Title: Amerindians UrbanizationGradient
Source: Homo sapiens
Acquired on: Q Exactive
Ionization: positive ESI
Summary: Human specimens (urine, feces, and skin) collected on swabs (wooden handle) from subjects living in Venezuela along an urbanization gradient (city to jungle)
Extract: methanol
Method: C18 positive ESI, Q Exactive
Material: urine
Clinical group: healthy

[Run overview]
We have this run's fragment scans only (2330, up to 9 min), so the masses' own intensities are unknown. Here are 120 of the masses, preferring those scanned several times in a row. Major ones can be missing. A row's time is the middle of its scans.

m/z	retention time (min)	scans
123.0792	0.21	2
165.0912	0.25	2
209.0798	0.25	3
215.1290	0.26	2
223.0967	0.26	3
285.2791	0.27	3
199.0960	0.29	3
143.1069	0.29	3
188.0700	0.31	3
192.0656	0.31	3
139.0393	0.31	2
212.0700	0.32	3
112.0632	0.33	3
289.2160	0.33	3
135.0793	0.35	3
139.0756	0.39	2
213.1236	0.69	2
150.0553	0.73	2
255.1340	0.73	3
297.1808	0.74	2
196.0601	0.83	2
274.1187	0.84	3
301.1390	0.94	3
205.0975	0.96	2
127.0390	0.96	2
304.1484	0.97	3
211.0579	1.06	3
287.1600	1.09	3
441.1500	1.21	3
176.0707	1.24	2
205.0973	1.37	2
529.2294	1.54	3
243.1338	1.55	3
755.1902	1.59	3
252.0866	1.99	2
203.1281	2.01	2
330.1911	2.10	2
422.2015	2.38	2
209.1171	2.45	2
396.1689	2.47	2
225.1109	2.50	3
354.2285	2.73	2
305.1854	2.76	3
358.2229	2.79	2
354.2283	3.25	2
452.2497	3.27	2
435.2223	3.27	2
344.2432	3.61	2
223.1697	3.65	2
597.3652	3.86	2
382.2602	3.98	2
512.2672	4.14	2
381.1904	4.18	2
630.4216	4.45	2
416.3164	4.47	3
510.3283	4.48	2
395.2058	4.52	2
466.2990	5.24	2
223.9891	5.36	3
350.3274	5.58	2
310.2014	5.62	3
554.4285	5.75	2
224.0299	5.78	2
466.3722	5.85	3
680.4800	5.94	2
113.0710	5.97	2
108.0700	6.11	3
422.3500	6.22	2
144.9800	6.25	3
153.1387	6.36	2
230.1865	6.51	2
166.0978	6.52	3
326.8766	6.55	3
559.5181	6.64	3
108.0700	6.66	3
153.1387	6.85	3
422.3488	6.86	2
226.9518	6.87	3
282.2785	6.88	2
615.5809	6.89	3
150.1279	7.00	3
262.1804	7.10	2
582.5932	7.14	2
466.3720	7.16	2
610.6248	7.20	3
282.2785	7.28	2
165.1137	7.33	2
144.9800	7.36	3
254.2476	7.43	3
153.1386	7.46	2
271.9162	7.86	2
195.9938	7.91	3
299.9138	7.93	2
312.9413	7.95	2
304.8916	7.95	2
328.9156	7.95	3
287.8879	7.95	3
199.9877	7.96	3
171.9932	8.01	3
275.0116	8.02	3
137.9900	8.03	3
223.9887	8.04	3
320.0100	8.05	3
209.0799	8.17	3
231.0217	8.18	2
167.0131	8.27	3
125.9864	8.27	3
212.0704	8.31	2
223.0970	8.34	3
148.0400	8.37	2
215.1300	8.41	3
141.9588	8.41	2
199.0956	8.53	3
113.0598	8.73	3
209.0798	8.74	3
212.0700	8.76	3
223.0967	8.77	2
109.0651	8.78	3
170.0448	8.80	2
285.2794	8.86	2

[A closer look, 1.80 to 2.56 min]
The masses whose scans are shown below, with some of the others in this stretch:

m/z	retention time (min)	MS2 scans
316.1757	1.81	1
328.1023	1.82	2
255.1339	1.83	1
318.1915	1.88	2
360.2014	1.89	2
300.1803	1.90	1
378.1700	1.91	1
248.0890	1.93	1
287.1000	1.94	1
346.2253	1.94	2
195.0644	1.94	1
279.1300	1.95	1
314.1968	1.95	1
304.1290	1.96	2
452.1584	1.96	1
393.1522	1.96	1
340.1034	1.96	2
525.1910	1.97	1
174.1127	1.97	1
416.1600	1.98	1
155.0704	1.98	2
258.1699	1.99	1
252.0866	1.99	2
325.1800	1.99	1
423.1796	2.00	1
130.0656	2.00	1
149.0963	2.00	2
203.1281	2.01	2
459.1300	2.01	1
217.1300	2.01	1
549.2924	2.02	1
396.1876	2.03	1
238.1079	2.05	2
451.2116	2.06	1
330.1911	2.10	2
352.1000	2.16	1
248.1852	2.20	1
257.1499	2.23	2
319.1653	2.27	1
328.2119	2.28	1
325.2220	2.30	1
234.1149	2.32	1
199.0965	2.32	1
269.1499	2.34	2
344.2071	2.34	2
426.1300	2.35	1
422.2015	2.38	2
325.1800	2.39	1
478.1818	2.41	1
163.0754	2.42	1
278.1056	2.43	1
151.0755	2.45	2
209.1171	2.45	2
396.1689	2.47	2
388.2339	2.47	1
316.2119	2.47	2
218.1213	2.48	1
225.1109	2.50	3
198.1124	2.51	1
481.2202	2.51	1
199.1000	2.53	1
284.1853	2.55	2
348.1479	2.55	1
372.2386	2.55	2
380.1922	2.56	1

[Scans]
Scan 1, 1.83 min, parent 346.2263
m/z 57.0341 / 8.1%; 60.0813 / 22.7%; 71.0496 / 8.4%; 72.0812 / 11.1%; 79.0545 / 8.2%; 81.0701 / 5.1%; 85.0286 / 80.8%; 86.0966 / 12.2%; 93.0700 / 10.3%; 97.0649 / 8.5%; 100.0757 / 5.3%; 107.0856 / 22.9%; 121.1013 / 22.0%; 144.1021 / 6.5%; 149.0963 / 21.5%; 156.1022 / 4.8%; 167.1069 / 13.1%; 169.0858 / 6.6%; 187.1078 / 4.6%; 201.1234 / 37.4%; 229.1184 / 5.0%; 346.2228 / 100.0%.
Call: Small ions: 156.1022 C8H14NO2+, 144.1021 C7H14NO2+, 121.1013 C9H13+, 107.0856 C8H11+, 100.0757 C5H10NO+, 97.0649 C6H9O+, 93.0700 C7H9+, 86.0966 C5H12N+, 85.0286 C4H5O2+, 81.0701 C6H9+, 79.0545 C6H7+, 72.0812 C4H10N+, 71.0496 C4H7O+, 60.0813 C3H10N+, 57.0341 C3H5O+. No formula scored well. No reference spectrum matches.

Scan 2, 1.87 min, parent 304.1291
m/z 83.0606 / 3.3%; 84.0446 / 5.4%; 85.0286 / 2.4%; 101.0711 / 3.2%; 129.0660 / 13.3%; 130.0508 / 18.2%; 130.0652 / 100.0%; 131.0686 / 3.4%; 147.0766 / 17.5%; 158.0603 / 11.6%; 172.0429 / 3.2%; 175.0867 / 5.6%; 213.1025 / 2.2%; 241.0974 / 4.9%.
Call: [M+H]+ of C15H17N3O4, probably indol-3-ylacetylglutamine, NC(=O)CCC(NC(=O)Cc1c[nH]c2ccccc12)C(=O)O. Class: Carboxylic acids and derivatives.
Candidates for C15H17N3O4 [M+H]+, with the chance of each:
- indol-3-ylacetylglutamine, NC(=O)CCC(NC(=O)Cc1c[nH]c2ccccc12)C(=O)O 72%
- not listed 28%
Assigned peaks:
- 84.0446 C4H6NO+
- 129.0660 C5H9N2O2+
- 130.0508 C5H8NO3+ (piece *C(CCC(N)=O)C(=O)O)
- 130.0652 C9H8N+ indolylmethyl (quinolinium)
- 147.0766 C5H11N2O3+ (piece *NC(CCC(N)=O)C(=O)O)
- 158.0603 C10H8NO+ (piece *C(=O)Cc1c[nH]c2ccccc12)
- 175.0867 C10H11N2O+ (piece *NC(=O)Cc1c[nH]c2ccccc12)
- 241.0974 C14H13N2O2+ (loss of CH5NO2)

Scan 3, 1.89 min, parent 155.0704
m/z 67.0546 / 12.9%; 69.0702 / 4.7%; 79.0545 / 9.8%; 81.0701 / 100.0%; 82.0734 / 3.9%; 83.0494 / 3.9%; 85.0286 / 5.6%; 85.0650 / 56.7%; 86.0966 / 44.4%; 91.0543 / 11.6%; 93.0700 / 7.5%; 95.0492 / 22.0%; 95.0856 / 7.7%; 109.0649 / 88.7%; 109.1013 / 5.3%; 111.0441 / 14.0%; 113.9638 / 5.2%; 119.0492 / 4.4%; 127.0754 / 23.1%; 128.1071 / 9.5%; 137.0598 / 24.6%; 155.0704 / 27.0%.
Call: Mass differences fit H2O to 137.0598, CO to 127.0754, CH2O2 to 109.0649, C2H2O3 to 81.0701. Small ions: 127.0754 C7H11O2+, 111.0441 C6H7O2+, 109.0649 C7H9O+, 95.0856 C7H11+, 95.0492 C6H7O+, 93.0700 C7H9+, 91.0543 C7H7+, 85.0650 C5H9O+, 85.0286 C4H5O2+, 81.0701 C6H9+, 79.0545 C6H7+, 67.0546 C5H7+. No formula scored well. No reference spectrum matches.

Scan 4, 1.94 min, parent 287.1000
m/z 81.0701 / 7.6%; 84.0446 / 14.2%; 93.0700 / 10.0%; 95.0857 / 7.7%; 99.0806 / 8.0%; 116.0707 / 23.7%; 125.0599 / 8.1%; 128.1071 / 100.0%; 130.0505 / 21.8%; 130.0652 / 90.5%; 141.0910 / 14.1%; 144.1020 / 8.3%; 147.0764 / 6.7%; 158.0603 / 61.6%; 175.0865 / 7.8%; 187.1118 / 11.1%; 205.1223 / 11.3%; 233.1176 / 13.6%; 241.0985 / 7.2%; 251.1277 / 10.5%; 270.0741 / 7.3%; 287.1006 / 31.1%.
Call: Tentatively Phenylacetylglutamine, NC(=O)CCC(NC(=O)Cc1ccccc1)C(=O)O or a related isomer (C13H16N2O4, [M+Na]+). A better scan would help confirm this.
Candidates for C13H16N2O4 [M+Na]+, with the chance of each:
- Phenylacetylglutamine, NC(=O)CCC(NC(=O)Cc1ccccc1)C(=O)O 37%
- not listed 63%
Assigned peaks:
- 81.0701 C6H9+
- 84.0446 C4H6NO+
- 93.0700 C7H9+
- 95.0857 C7H11+
- 99.0806 C6H11O+
- 116.0707 C5H10NO2+
- 125.0599 C7H9O2+
- 128.1071 C7H14NO+
- 130.0505 C5H8NO3+
- 130.0652 C9H8N+
- 141.0910 C8H13O2+
- 144.1020 C7H14NO2+
- 147.0764 C5H11N2O3+
- 158.0603 C10H8NO+
- 175.0865 C10H11N2O+
- 270.0741 C13H13NNaO4+ (loss of NH3)
- 287.1006 C13H16N2NaO4+ precursor

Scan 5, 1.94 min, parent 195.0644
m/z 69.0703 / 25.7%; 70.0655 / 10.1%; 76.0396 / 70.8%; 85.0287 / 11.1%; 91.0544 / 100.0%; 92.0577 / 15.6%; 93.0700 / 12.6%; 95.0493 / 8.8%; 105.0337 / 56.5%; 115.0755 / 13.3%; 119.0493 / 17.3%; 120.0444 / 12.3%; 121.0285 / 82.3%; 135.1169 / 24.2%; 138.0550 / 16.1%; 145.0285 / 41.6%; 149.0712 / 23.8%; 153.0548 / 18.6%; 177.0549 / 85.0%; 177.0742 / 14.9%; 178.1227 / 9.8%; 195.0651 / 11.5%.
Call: Mass differences fit H2O to 177.0549, C2H2O to 153.0548. Small ions: 153.0548 C8H9O3+, 138.0550 C7H8NO2+, 115.0755 C6H11O2+, 95.0493 C6H7O+, 93.0700 C7H9+, 91.0544 C7H7+, 85.0287 C4H5O2+, 76.0396 C2H6NO2+, 69.0703 C5H9+. No formula scored well. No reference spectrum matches.

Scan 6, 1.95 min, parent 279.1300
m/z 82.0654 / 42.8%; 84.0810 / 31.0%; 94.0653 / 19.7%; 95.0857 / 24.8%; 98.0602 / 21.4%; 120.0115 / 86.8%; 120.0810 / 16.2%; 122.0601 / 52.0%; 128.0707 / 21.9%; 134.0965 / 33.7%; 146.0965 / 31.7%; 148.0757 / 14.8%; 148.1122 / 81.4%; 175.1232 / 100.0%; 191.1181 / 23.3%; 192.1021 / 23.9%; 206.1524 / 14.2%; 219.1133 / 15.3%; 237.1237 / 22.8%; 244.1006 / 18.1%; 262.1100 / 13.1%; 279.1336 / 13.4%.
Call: Small ions: 148.1122 C10H14N+, 134.0965 C9H12N+, 128.0707 C6H10NO2+, 122.0601 C7H8NO+, 120.0810 C8H10N+, 98.0602 C5H8NO+, 95.0857 C7H11+, 94.0653 C6H8N+, 84.0810 C5H10N+, 82.0654 C5H8N+. No formula scored well. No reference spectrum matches.

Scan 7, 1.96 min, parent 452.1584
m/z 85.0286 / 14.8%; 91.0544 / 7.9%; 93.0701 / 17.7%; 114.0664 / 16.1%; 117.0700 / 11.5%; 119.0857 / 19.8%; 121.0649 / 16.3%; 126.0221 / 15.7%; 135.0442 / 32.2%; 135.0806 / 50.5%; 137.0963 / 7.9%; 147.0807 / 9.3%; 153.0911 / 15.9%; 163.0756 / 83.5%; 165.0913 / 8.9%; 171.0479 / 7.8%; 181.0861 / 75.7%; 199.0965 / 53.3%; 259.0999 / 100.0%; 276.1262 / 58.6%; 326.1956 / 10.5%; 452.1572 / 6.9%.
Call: Best ion formula, uncertain: C18H30NO10S+.
Assigned peaks:
- 85.0286 C4H5O2+
- 91.0544 C7H7+
- 93.0701 C7H9+
- 117.0700 C9H9+
- 119.0857 C9H11+
- 121.0649 C8H9O+
- 126.0221 C2H8NO3S+
- 135.0442 C8H7O2+
- 135.0806 C9H11O+
- 137.0963 C9H13O+
- 147.0807 C10H11O+
- 153.0911 C9H13O2+
- 163.0756 C10H11O2+
- 165.0913 C10H13O2+
- 171.0479 C8H11O2S+
- 181.0861 C10H13O3+
- 199.0965 C10H15O4+
- 259.0999 C12H19O4S+
- 276.1262 C12H22NO4S+
- 326.1956 C17H28NO5+
- 452.1572 C18H30NO10S+ precursor

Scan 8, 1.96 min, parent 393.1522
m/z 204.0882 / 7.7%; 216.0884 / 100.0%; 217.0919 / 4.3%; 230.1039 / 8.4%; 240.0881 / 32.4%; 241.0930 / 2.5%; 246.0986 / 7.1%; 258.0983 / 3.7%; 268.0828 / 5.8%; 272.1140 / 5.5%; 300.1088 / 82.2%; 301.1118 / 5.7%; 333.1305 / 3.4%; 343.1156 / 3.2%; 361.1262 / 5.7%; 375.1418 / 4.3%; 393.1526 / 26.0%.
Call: [M+H]+ of C16H20N6O6; best candidate, uncertain: COC(=O)NC(C(=O)OC)C(O)Cc1c(C)nc2n(C)c3nc[nH]c3c(=O)n12. Class: Carboxylic acids and derivatives.
Candidates for C16H20N6O6 [M+H]+, with the chance of each:
- COC(=O)NC(C(=O)OC)C(O)Cc1c(C)nc2n(C)c3nc[nH]c3c(=O)n12 67%
- COC(=O)NC(CC(O)c1c(C)nc2n(C)c3nc[nH]c3c(=O)n12)C(=O)OC (in silico) 3%
- not listed 30%
Assigned peaks:
- 204.0882 C9H10N5O+
- 216.0884 C10H10N5O+
- 230.1039 C11H12N5O+
- 300.1088 C14H14N5O3+ (loss of C2H7NO3)
- 361.1262 C15H17N6O5+ (loss of CH4O)
- 375.1418 C16H19N6O5+ (loss of H2O)
- 393.1526 C16H21N6O6+ precursor

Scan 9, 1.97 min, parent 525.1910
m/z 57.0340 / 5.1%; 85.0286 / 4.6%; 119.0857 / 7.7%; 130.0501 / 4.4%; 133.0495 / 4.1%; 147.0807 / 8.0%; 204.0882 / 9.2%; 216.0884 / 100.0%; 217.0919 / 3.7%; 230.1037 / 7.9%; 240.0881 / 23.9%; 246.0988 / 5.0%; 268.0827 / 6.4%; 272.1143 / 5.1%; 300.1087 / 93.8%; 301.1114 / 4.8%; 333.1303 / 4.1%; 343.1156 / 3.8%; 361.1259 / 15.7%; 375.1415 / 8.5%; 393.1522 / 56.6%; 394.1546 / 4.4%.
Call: [M+H]+ of C21H28N6O10; best candidate, uncertain: COC(=O)NC(C(=O)OC)C(O)Cc1c(C)nc2n(C)c3c(ncn3C3OC(CO)C(O)C3O)c(=O)n12. Class: Purine nucleosides.
Candidates for C21H28N6O10 [M+H]+, with the chance of each:
- COC(=O)NC(C(=O)OC)C(O)Cc1c(C)nc2n(C)c3c(ncn3C3OC(CO)C(O)C3O)c(=O)n12 58%
- not listed 42%
Assigned peaks:
- 57.0340 C3H5O+
- 85.0286 C4H5O2+
- 119.0857 C9H11+
- 130.0501 C5H8NO3+
- 133.0495 C5H9O4+
- 147.0807 C10H11O+
- 204.0882 C9H10N5O+
- 216.0884 C10H10N5O+
- 393.1522 C16H21N6O6+

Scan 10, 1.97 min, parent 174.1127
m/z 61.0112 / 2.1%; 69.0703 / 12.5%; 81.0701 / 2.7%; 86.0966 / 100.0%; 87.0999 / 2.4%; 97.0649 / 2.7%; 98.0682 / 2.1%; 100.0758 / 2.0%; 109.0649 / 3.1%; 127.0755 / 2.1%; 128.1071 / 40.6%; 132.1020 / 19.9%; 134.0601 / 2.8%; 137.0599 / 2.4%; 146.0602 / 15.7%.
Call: Tentatively N-acetyl-l-leucine, CC(=O)NC(CC(C)C)C(=O)O or a related isomer (C8H15NO3, [M+H]+). Class: Carboxylic acids and derivatives.
Assigned peaks:
- 69.0703 C5H9+
- 86.0966 C5H12N+ (loss of C3H4O3)
- 128.1071 C7H14NO+ (loss of CH2O2)
- 132.1020 C6H14NO2+ (loss of C2H2O)

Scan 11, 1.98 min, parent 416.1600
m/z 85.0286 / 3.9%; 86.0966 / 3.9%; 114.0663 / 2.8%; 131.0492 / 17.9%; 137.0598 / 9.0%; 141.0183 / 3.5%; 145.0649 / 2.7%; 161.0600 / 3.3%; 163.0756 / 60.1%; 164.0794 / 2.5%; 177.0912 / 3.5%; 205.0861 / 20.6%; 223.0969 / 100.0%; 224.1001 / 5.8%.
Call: No formula scored well. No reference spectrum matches.

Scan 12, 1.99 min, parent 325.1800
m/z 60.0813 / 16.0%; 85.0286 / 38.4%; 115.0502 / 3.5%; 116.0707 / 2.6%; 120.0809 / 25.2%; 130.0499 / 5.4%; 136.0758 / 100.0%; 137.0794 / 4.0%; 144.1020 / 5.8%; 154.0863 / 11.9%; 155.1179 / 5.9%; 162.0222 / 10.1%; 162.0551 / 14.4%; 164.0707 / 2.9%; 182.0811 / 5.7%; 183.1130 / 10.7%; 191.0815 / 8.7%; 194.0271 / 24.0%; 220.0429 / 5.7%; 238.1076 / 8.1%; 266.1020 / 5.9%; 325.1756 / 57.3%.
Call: Small ions: 144.1020 C7H14NO2+, 136.0758 C8H10NO+, 120.0809 C8H10N+, 85.0286 C4H5O2+, 60.0813 C3H10N+. No formula scored well. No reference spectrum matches.

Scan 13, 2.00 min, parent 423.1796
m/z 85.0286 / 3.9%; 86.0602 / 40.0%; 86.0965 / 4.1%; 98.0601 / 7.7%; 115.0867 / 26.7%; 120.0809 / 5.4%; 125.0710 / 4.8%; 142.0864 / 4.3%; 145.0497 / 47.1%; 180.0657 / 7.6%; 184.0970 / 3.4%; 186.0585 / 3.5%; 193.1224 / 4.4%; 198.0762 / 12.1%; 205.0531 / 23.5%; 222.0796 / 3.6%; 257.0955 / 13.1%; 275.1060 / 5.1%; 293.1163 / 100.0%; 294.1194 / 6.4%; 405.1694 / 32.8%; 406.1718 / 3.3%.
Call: [M+H]+ of C17H30N2O8S; best candidate, uncertain: CC(C)(CO)C(O)C(=O)NCCC(=O)NCCSC(=O)CC(O)CCC(=O)O.
Candidates for C17H30N2O8S [M+H]+, with the chance of each:
- CC(C)(CO)C(O)C(=O)NCCC(=O)NCCSC(=O)CC(O)CCC(=O)O 66%
- not listed 34%
Assigned peaks:
- 86.0602 C4H8NO+
- 86.0965 C5H12N+
- 98.0601 C5H8NO+
- 115.0867 C5H11N2O+
- 120.0809 C8H10N+
- 125.0710 C6H9N2O+
- 142.0864 C7H12NO2+
- 145.0497 C6H9O4+
- 180.0657 C9H10NO3+
- 193.1224 C12H17O2+
- 198.0762 C9H12NO4+
- 205.0531 C8H13O4S+
- 257.0955 C11H17N2O3S+
- 275.1060 C11H19N2O4S+
- 293.1163 C11H21N2O5S+
- 405.1694 C17H29N2O7S+ (loss of H2O)

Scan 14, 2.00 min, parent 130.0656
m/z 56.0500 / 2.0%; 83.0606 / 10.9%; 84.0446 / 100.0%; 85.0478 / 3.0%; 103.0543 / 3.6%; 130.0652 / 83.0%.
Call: Best ion formula, uncertain: C9H8N+. This ion alone may not settle the call. Much of the strong signal is not assigned to this ion.

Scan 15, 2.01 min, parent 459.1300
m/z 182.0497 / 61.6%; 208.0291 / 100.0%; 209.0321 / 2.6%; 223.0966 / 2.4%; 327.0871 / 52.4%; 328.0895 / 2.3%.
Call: [M+H]+ of C16H22N6O8S, probably CSc1nc(NC(=O)NC(C(=O)O)C(C)O)c2ncn(C3OC(CO)C(O)C3O)c2n1. Class: Purine nucleosides.
Candidates for C16H22N6O8S [M+H]+, with the chance of each:
- CSc1nc(NC(=O)NC(C(=O)O)C(C)O)c2ncn(C3OC(CO)C(O)C3O)c2n1 74%
- not listed 26%
Assigned peaks:
- 182.0497 C6H8N5S+
- 208.0291 C7H6N5OS+
- 327.0871 C11H15N6O4S+ (piece *n1cnc2c(NC(=O)NC(C(=O)O)C(C)O)nc(SC)nc21)

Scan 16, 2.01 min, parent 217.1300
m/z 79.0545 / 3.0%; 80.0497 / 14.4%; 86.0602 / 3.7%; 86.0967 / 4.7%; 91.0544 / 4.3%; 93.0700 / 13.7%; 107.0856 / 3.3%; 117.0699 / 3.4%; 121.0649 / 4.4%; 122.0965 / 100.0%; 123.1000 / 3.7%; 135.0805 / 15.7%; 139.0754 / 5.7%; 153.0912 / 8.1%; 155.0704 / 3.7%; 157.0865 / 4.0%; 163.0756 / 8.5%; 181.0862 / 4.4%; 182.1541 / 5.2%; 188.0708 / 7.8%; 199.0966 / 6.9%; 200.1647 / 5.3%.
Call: Small ions: 135.0805 C9H11O+, 122.0965 C8H12N+, 93.0700 C7H9+, 80.0497 C5H6N+. No formula scored well. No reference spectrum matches.

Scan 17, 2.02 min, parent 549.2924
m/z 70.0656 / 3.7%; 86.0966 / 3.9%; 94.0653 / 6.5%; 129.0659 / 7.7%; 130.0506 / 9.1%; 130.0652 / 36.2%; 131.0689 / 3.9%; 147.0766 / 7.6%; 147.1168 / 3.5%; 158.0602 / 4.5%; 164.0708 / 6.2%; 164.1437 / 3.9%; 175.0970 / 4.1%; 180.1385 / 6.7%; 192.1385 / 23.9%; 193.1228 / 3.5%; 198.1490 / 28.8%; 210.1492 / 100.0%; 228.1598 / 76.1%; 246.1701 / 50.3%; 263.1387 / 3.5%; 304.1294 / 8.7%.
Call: Small ions: 147.0766 C5H11N2O3+, 130.0652 C9H8N+, 130.0506 C5H8NO3+, 129.0659 C5H9N2O2+, 94.0653 C6H8N+. Formula candidates: C27H41N4O8+, score 0.13. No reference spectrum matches.

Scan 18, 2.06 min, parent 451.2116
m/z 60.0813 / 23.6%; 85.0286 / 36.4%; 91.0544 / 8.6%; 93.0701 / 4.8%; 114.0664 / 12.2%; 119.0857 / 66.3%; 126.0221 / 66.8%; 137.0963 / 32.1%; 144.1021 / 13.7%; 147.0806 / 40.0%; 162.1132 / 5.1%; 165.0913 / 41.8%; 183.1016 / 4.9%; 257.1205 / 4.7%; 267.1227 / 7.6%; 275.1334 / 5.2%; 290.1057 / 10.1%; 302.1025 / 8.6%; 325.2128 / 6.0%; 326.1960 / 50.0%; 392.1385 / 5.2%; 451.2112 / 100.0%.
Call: Ion C19H35N2O8S+, likely [M+H]+ of C19H34N2O8S; structure open.
Candidates for C19H34N2O8S [M+H]+, with the chance of each:
- C[N+](C)(C)CC(CC(=O)[O-])OC(=O)CCCCCCC=CC(=O)NCCS(=O)(=O)O (in silico) 17%
- not listed 83%
Assigned peaks:
- 60.0813 C3H10N+
- 85.0286 C4H5O2+
- 91.0544 C7H7+
- 93.0701 C7H9+
- 119.0857 C9H11+
- 126.0221 C2H8NO3S+
- 137.0963 C9H13O+
- 144.1021 C7H14NO2+
- 147.0806 C10H11O+
- 162.1132 C7H16NO3+
- 165.0913 C10H13O2+
- 183.1016 C10H15O3+
- 257.1205 C13H21O3S+
- 267.1227 C14H19O5+
- 290.1057 C12H20NO5S+
- 325.2128 C17H29N2O4+
- 326.1960 C17H28NO5+
- 392.1385 C16H26NO8S+ (loss of C3H9N)
- 451.2112 C19H35N2O8S+ precursor

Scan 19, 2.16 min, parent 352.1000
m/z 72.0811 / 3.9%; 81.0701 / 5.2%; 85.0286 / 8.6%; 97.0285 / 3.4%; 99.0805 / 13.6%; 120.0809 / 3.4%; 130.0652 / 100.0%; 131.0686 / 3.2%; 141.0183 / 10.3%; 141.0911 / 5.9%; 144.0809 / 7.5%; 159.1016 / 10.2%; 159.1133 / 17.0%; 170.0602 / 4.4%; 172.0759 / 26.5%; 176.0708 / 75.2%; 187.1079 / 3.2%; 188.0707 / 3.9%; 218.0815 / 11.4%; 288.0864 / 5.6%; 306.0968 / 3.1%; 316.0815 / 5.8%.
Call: Small ions: 144.0809 C10H10N+, 141.0911 C8H13O2+, 130.0652 C9H8N+, 99.0805 C6H11O+, 85.0286 C4H5O2+, 81.0701 C6H9+. Formula candidates: C11H18N3O10+, score 0.33. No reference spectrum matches.

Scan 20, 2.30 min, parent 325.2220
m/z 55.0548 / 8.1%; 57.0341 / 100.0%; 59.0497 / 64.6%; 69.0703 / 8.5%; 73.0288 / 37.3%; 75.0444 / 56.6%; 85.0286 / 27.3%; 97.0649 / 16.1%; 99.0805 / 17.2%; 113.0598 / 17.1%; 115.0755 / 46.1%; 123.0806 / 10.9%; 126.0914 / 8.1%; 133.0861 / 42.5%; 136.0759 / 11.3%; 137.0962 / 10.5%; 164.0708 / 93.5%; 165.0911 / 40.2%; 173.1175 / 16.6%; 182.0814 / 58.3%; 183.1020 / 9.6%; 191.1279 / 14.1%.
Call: Ion C15H33O7+, likely [M+H]+ of C15H32O7; structure open. A better scan would help confirm this.
Candidates for C15H32O7 [M+H]+, with the chance of each:
- CC(O)COCC(COCC(C)OCC(C)O)OCC(C)O 19%
- not listed 81%
Assigned peaks:
- 55.0548 C4H7+
- 57.0341 C3H5O+
- 59.0497 C3H7O+
- 69.0703 C5H9+
- 73.0288 C3H5O2+
- 75.0444 C3H7O2+
- 85.0286 C4H5O2+
- 97.0649 C6H9O+
- 99.0805 C6H11O+
- 113.0598 C6H9O2+
- 115.0755 C6H11O2+
- 123.0806 C8H11O+
- 133.0861 C6H13O3+
- 137.0962 C9H13O+
- 165.0911 C10H13O2+
- 173.1175 C9H17O3+
- 191.1279 C9H19O4+

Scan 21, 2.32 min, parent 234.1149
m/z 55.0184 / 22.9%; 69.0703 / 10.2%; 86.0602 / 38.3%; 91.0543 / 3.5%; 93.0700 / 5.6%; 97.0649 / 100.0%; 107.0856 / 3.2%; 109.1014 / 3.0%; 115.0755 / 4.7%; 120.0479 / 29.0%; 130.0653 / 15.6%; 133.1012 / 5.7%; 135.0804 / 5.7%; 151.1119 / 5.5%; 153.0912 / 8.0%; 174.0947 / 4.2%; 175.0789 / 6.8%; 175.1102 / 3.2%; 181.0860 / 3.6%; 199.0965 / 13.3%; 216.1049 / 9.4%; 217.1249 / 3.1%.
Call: Ion C10H20NO3S+, likely [M+H]+ of C10H19NO3S; structure open. Class: Fatty Acyls.
Candidates for C10H19NO3S [M+H]+, with the chance of each:
- CCC(O)C(C)C(=O)SCCNC(C)=O 14%
- S-(2-acetamidoethyl) (3S)-3-hydroxyhexanethioate, CCCC(O)CC(=O)SCCNC(C)=O (in silico) 12%
- CCCCC(O)C(=O)SCCNC(C)=O (in silico) 3%
- not listed 71%
Assigned peaks:
- 55.0184 C3H3O+
- 69.0703 C5H9+
- 86.0602 C4H8NO+
- 93.0700 C7H9+
- 97.0649 C6H9O+
- 115.0755 C6H11O2+
- 120.0479 C4H10NOS+
- 130.0653 C9H8N+
- 133.1012 C10H13+
- 135.0804 C9H11O+
- 151.1119 C10H15O+
- 153.0912 C9H13O2+
- 174.0947 C8H16NOS+ (loss of C2H4O2)
- 175.0789 C8H15O2S+ (loss of C2H5NO)
- 216.1049 C10H18NO2S+ (loss of H2O)

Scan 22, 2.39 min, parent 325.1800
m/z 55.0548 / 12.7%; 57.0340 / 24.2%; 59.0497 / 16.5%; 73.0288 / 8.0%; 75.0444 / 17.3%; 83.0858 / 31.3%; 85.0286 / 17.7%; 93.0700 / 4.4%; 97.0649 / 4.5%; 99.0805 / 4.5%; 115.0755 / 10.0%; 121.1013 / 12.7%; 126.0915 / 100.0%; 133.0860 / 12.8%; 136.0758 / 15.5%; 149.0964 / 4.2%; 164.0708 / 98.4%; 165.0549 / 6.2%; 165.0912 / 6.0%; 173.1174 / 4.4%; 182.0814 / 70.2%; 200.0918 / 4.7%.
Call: Small ions: 136.0758 C8H10NO+, 133.0860 C6H13O3+, 126.0915 C7H12NO+, 121.1013 C9H13+, 115.0755 C6H11O2+, 85.0286 C4H5O2+, 83.0858 C6H11+, 75.0444 C3H7O2+, 73.0288 C3H5O2+, 59.0497 C3H7O+, 57.0340 C3H5O+, 55.0548 C4H7+. No formula scored well. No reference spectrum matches.

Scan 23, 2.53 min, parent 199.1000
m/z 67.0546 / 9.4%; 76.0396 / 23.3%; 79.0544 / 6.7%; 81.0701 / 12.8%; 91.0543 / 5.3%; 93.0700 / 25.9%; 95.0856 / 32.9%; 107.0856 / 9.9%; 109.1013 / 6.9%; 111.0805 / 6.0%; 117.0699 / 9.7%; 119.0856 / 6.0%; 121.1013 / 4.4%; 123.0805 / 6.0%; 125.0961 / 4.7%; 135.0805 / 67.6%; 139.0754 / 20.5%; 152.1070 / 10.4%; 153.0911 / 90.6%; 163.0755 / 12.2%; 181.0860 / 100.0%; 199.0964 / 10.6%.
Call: Small ions: 119.0856 C9H11+, 109.1013 C8H13+, 107.0856 C8H11+, 95.0856 C7H11+, 93.0700 C7H9+, 91.0543 C7H7+, 81.0701 C6H9+, 79.0544 C6H7+, 67.0546 C5H7+. No formula scored well. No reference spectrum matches.

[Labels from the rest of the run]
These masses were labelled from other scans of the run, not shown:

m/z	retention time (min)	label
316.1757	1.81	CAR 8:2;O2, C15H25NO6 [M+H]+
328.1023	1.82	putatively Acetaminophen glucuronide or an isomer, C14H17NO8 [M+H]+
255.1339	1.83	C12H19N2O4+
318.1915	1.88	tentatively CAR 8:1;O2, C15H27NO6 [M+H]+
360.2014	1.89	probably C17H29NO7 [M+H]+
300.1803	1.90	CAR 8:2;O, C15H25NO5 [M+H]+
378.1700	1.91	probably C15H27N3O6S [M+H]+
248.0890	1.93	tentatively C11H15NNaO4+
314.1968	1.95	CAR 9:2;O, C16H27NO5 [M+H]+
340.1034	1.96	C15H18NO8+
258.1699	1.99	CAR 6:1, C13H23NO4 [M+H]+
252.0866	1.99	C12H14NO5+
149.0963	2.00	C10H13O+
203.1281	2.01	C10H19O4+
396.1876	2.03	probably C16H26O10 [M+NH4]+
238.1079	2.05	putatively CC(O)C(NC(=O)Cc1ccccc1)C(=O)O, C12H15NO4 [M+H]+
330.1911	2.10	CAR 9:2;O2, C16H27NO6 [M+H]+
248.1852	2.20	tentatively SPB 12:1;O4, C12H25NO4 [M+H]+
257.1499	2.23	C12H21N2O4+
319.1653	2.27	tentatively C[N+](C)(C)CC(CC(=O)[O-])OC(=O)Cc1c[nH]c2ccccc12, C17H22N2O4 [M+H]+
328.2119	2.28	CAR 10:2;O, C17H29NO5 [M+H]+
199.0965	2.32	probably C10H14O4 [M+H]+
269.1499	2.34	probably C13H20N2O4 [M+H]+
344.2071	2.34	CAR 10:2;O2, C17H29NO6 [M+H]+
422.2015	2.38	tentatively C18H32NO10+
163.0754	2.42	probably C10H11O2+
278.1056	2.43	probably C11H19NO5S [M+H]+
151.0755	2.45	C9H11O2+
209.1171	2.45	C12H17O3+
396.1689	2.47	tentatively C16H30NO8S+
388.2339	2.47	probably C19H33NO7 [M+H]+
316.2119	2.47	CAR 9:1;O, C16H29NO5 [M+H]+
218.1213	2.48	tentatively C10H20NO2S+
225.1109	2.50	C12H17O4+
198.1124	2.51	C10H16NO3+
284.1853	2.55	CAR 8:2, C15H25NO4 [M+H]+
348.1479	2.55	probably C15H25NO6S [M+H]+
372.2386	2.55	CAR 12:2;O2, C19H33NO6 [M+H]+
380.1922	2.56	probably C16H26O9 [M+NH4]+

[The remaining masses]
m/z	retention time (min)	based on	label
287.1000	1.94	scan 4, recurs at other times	tentatively Phenylacetylglutamine or an isomer, C13H16N2O4 [M+Na]+ (perhaps background, or a peak's tail)
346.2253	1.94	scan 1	no label
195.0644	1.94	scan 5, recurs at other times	no label (perhaps background, or a peak's tail)
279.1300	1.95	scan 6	no label
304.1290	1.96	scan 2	likely indol-3-ylacetylglutamine, C15H17N3O4 [M+H]+
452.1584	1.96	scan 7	tentatively C18H30NO10S+
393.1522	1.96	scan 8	tentatively COC(=O)NC(C(=O)OC)C(O)Cc1c(C)nc2n(C)c3nc[nH]c3c(=O)n12, C16H20N6O6 [M+H]+
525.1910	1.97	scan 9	tentatively COC(=O)NC(C(=O)OC)C(O)Cc1c(C)nc2n(C)c3c(ncn3C3OC(CO)C(O)C3O)c(=O)n12, C21H28N6O10 [M+H]+
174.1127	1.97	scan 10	tentatively N-acetyl-l-leucine or an isomer, C8H15NO3 [M+H]+
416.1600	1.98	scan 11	no label
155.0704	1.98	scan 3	no label
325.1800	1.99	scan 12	no label
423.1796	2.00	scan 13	tentatively CC(C)(CO)C(O)C(=O)NCCC(=O)NCCSC(=O)CC(O)CCC(=O)O, C17H30N2O8S [M+H]+
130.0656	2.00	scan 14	tentatively C9H8N+ (the spectrum may be mixed)
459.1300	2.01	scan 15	likely CSc1nc(NC(=O)NC(C(=O)O)C(C)O)c2ncn(C3OC(CO)C(O)C3O)c2n1, C16H22N6O8S [M+H]+
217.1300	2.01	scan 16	no label
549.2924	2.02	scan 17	no label
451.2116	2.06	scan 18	probably C19H34N2O8S [M+H]+
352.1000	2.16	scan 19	no label
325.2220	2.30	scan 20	probably C15H32O7 [M+H]+
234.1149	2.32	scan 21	probably C10H19NO3S [M+H]+
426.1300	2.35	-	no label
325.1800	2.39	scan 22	no label
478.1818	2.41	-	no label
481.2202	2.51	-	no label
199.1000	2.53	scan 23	no label